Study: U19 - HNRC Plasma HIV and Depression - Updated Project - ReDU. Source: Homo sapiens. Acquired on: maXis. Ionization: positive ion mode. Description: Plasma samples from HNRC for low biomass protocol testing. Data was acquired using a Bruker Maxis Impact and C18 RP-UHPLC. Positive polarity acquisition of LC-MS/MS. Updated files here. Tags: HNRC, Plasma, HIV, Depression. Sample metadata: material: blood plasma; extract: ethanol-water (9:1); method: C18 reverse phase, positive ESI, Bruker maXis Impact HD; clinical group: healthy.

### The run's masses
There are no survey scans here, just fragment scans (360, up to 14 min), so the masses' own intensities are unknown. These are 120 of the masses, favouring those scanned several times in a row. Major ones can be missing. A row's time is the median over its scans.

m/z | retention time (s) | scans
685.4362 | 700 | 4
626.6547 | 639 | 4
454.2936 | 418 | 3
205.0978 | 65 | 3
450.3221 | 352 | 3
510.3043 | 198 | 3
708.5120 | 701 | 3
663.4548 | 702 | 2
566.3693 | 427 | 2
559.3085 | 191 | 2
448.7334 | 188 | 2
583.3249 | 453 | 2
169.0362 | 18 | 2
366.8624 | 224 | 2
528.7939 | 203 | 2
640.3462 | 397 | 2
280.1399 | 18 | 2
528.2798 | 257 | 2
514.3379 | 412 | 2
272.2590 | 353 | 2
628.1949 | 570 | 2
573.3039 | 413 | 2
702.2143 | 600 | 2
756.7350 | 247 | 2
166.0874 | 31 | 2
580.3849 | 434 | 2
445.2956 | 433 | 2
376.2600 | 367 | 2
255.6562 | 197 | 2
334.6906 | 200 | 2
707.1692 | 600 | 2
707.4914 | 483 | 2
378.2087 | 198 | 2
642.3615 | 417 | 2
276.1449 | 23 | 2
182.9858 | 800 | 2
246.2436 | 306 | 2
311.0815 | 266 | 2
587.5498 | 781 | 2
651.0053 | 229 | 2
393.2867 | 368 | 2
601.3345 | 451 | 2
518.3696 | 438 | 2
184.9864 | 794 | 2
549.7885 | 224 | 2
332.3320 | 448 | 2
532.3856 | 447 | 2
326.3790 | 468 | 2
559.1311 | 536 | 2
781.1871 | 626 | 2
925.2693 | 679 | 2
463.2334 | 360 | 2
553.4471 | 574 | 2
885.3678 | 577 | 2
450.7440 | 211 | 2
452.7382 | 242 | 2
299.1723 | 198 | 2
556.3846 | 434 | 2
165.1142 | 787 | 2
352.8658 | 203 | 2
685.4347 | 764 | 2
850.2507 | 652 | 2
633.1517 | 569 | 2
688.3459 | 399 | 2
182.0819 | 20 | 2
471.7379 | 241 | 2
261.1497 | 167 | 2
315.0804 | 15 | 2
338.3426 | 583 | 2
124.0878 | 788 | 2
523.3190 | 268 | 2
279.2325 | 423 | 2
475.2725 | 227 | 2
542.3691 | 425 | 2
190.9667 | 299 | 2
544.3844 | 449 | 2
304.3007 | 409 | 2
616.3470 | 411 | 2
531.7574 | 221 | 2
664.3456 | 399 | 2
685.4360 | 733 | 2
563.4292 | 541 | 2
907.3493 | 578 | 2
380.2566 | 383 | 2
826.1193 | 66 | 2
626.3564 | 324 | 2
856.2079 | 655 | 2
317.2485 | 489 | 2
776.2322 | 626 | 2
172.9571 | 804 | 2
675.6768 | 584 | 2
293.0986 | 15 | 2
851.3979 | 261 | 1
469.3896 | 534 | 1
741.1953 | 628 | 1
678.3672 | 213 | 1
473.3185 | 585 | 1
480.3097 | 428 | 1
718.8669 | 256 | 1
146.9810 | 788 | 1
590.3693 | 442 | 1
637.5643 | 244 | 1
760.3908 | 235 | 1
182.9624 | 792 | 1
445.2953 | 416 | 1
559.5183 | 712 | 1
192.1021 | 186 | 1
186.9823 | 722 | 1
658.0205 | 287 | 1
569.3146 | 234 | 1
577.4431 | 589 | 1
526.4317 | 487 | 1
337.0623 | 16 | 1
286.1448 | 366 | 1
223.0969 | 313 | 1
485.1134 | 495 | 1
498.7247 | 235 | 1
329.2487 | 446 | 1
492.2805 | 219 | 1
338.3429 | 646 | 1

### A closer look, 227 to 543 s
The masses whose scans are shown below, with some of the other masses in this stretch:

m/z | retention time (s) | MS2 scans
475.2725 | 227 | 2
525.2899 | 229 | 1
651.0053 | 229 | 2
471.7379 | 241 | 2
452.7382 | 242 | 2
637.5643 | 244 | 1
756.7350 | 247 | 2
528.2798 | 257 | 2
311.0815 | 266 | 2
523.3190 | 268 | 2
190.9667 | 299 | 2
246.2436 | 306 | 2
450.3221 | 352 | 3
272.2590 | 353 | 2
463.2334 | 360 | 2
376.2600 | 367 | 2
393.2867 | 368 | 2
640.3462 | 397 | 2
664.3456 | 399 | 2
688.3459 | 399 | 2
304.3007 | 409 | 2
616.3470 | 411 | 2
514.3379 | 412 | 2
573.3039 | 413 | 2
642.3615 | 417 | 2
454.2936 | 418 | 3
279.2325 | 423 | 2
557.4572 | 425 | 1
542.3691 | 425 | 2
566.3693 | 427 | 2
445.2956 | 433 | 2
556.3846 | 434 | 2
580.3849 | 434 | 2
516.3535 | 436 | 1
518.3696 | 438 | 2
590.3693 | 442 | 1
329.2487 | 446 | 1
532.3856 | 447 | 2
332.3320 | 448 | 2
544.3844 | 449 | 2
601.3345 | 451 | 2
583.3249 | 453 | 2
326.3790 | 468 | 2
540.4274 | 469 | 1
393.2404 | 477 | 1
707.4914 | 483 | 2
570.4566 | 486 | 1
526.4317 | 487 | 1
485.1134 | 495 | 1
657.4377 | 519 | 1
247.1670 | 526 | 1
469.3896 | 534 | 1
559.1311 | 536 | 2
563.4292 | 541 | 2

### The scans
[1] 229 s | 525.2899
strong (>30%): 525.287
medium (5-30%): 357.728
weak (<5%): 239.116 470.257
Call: Best ion formula, uncertain: C22H46NaO12+. Another ion of the same compound would help confirm this.

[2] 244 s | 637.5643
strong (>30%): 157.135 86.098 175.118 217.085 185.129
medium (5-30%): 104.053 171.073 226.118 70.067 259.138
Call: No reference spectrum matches. No confident formula. Small ions: 86.098 C5H12N+. Possible markers: 86.098 (leucine or isoleucine immonium).

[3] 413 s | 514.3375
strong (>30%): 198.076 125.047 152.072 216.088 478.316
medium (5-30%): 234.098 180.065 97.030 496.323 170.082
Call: Best ion formula, uncertain: C27H48NO8+.
Assigned peaks: 97.030 = C5H5O2+; 125.047 = C6H7NO2+•; 152.072 = C8H10NO2+; 170.082 = C8H12NO3+; 180.065 = C9H10NO3+; 198.076 = C9H12NO4+; 216.088 = C9H14NO5+; 234.098 = C9H16NO6+; 478.316 = C27H44NO6+ (loss of 2 H2O)

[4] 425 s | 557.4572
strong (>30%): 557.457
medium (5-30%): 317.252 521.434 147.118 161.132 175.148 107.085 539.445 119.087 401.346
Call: Best ion formula, uncertain: C36H61O4+.
Assigned peaks: 107.085 = C8H11+; 119.087 = C9H11+; 147.118 = C11H15+; 175.148 = C13H19+; 401.346 = C27H45O2+ (loss of C9H16O2); 521.434 = C36H57O2+ (loss of 2 H2O); 539.445 = C36H59O3+ (loss of H2O); 557.457 = C36H61O4+ precursor

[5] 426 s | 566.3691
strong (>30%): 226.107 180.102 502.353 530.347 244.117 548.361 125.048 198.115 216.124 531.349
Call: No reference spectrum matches. Tentative formulas, best first: C29H53NNaO8+, score 0.36. Precursor loses H2O to 548.361, 2 H2O to 530.347, CH2O2 + H2O to 502.353.

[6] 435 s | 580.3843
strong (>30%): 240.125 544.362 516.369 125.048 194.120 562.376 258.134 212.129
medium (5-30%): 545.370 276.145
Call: Best ion formula, uncertain: C32H54NO8+.
Assigned peaks: 125.048 = C6H7NO2+•; 194.120 = C11H16NO2+; 212.129 = C11H18NO3+; 240.125 = C12H18NO4+; 258.134 = C12H20NO5+; 276.145 = C12H22NO6+; 562.376 = C32H52NO7+ (loss of H2O)

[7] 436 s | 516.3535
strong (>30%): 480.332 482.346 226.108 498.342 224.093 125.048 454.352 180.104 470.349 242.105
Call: Likely formula C27H49NO8 ([M+H]+, ion C27H50NO8+).
Assigned peaks: 125.048 = C6H7NO2+•; 180.104 = C10H14NO2+; 224.093 = C11H14NO4+; 226.108 = C11H16NO4+; 242.105 = C11H16NO5+; 470.349 = C26H48NO6+ (loss of CH2O2); 480.332 = C27H46NO6+ (loss of 2 H2O); 498.342 = C27H48NO7+ (loss of H2O)
Structure candidates for C27H49NO8 [M+H]+, most likely first: 13% CCCCCCCCCCCCCCCC(=O)OCC1OC(O)(CN2CCCC2C(=O)O)C(O)C1O (in silico); 3% CCCCCCCCCCCCCCCC(=O)OC1C(O)COC(O)(CN2CCCC2C(=O)O)C1O (in silico); 84% not listed

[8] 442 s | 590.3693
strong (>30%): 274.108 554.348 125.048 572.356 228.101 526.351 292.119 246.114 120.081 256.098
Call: Best ion formula, uncertain: C33H52NO8+.
Assigned peaks: 120.081 = C8H10N+; 125.048 = C6H7NO2+•; 228.101 = C14H14NO2+; 246.114 = C14H16NO3+; 256.098 = C15H14NO3+; 274.108 = C15H16NO4+; 292.119 = C15H18NO5+; 526.351 = C29H50O8+•; 554.348 = C33H48NO6+ (loss of 2 H2O)

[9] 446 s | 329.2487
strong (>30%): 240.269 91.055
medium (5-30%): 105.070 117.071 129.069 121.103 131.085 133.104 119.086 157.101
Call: Best ion formula, uncertain: C22H33O2+.

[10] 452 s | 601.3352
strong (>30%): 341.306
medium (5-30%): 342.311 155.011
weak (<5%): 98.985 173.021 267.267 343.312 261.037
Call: Probably LPI 18:0, C27H53O12P, as [M+H]+.
Assigned peaks: 98.985 = H4O4P+; 155.011 = C3H8O5P+; 341.306 = C21H41O3+

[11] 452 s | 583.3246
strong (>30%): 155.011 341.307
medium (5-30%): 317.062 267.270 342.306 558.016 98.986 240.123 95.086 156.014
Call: A weak lead: LPI 18:0, C27H53O12P, [M+H-H2O]+.
Assigned peaks: 95.086 = C7H11+; 98.986 = H4O4P+; 155.011 = C3H8O5P+; 267.270 = C18H35O+; 341.307 = C21H41O3+

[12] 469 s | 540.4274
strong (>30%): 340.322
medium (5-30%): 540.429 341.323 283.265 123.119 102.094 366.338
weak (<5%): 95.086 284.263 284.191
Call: Likely formula C31H57NO6 ([M+H]+, ion C31H58NO6+).
Assigned peaks: 123.119 = C9H15+; 283.265 = C18H35O2+; 340.322 = C21H42NO2+; 366.338 = C23H44NO2+ (loss of C8H14O4); 540.429 = C31H58NO6+ precursor
Structure candidates for C31H57NO6 [M+H]+, most likely first: 23% CCCCCCCCCCCCCCCC(=O)OCCN1C(C)(C)CC(OC(=O)CCC(=O)O)CC1(C)C (in silico); 77% not listed

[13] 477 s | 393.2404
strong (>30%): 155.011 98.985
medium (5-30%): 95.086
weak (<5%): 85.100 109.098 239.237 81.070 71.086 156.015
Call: Ion formula C19H38O6P+; adduct and structure open.
Assigned peaks: 71.086 = C5H11+; 81.070 = C6H9+; 85.100 = C6H13+; 95.086 = C7H11+; 98.985 = H4O4P+; 155.011 = C3H8O5P+; 239.237 = C16H31O+ (loss of C3H7O5P)

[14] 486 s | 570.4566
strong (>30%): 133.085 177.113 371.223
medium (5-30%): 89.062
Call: Ion formula C29H64NO9+; adduct and structure open. A better scan would help confirm this.

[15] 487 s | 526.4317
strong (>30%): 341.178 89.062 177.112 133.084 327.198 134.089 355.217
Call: Ion formula C27H60NO8+; adduct and structure open. A better scan would help confirm this. Much of the strong signal is not assigned to this ion.

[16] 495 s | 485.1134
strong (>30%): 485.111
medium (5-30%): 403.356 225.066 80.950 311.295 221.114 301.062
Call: Ion formula C23H21F3N2NaO3S+; adduct and structure open. Another ion of the same compound would help confirm this.

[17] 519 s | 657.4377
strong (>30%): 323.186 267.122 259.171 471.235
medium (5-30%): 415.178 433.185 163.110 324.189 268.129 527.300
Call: Likely formula C39H60O8 ([M+H]+, ion C39H61O8+).
Assigned peaks: 259.171 = C17H23O2+; 267.122 = C14H19O5+; 323.186 = C18H27O5+; 415.178 = C23H27O7+; 433.185 = C23H29O8+; 527.300 = C31H43O7+ (loss of C8H18O)
Structure candidates for C39H60O8 [M+H]+, most likely first: 45% CC(C)(C)c1cc(CCC(=O)OCC(CO)(CO)COC(=O)CCc2cc(C(C)(C)C)c(O)c(C(C)(C)C)c2)cc(C(C)(C)C)c1O; 6% CC(C)(C)c1cc(CCC(=O)OCC(C)(COC(=O)CCc2cc(C(C)(C)C)c(O)c(C(C)(C)C)c2)C(O)O)cc(C(C)(C)C)c1O; 4% CC(C)(C)c1cc(CCC(=O)OCOCCCOCOC(=O)CCc2cc(C(C)(C)C)c(O)c(C(C)(C)C)c2)cc(C(C)(C)C)c1O; 45% not listed

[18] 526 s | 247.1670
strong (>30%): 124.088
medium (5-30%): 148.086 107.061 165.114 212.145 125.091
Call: Best ion formula, uncertain: C12H19N6+.
Assigned peaks: 107.061 = C6H7N2+ (loss of C6H12N4); 124.088 = C6H10N3+ (loss of C6H9N3); 165.114 = C8H13N4+ (loss of C4H6N2)

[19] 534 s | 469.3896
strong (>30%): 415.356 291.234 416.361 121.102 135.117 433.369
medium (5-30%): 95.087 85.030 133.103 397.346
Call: Best ion formula, uncertain: C28H53O5+. A better scan would help confirm this.
Assigned peaks: 85.030 = C4H5O2+; 95.087 = C7H11+; 121.102 = C9H13+; 133.103 = C10H13+; 135.117 = C10H15+; 397.346 = C28H45O+; 415.356 = C28H47O2+ (loss of 3 H2O); 433.369 = C28H49O3+ (loss of 2 H2O)

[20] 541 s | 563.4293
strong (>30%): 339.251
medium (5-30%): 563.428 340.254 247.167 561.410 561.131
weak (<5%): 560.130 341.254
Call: Likely formula C32H60O6 ([M+Na]+, ion C32H60NaO6+). A better scan would help confirm this.
Assigned peaks: 247.167 = C14H24NaO2+; 339.251 = C18H36NaO4+; 563.428 = C32H60NaO6+ precursor

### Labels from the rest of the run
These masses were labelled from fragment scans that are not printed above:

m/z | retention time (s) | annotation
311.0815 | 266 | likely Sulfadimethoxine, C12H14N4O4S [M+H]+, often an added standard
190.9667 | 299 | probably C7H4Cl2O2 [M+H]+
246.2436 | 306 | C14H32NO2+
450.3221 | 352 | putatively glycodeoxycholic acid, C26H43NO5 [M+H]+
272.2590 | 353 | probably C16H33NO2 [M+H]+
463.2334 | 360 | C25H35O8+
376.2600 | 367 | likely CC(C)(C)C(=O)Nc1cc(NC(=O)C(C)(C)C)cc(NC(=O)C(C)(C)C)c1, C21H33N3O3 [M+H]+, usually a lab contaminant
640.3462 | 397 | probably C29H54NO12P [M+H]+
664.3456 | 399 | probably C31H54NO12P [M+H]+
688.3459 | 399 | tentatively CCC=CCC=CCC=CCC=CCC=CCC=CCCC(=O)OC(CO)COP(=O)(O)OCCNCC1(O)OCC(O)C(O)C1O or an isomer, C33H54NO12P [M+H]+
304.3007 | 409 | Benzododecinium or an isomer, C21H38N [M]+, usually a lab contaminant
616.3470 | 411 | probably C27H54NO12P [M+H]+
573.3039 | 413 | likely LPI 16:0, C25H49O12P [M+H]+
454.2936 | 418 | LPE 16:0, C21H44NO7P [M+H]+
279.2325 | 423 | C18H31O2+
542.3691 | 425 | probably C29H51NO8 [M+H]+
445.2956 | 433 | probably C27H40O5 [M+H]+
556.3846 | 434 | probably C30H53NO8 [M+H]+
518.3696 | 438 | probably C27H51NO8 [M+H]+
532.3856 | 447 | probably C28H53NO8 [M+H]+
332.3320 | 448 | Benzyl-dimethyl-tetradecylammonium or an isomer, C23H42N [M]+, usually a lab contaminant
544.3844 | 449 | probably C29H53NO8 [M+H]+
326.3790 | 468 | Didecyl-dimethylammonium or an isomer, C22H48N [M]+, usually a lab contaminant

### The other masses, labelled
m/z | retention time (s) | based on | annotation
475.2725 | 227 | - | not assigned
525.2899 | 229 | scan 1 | tentatively C22H46NaO12+
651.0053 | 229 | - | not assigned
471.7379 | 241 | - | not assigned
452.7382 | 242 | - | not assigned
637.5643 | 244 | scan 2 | not assigned
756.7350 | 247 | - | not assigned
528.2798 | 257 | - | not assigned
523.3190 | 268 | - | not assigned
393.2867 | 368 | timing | probably [M+NH4]+ of the molecule that gives 376.2600 (C21H33N3O3), usually a lab contaminant
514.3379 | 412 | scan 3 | tentatively C27H48NO8+
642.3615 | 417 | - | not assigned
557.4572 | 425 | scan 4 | tentatively C36H61O4+
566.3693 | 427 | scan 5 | not assigned
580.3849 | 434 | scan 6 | tentatively C32H54NO8+
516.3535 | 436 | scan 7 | probably C27H49NO8 [M+H]+
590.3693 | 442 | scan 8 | tentatively C33H52NO8+
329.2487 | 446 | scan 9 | tentatively C22H33O2+
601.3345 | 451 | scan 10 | likely LPI 18:0, C27H53O12P [M+H]+
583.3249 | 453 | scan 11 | tentatively LPI 18:0, C27H53O12P [M+H-H2O]+
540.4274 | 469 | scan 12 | probably C31H57NO6 [M+H]+
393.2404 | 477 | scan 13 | C19H38O6P+
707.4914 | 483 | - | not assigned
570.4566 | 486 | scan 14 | probably C29H64NO9+
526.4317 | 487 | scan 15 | probably C27H60NO8+ (the spectrum may be mixed)
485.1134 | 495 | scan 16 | probably C23H21F3N2NaO3S+
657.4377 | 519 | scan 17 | probably C39H60O8 [M+H]+
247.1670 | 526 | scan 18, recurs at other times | tentatively C12H19N6+ (perhaps background, or a peak's tail)
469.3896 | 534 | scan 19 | tentatively C28H53O5+
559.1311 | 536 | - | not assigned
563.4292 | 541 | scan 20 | probably C32H60O6 [M+Na]+

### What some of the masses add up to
- At 367 s, 2 masses probably come from one molecule, likely CC(C)(C)C(=O)Nc1cc(NC(=O)C(C)(C)C)cc(NC(=O)C(C)(C)C)c1 (C21H33N3O3), usually a lab contaminant: 376.2600 [M+H]+ and 393.2867 [M+NH4]+.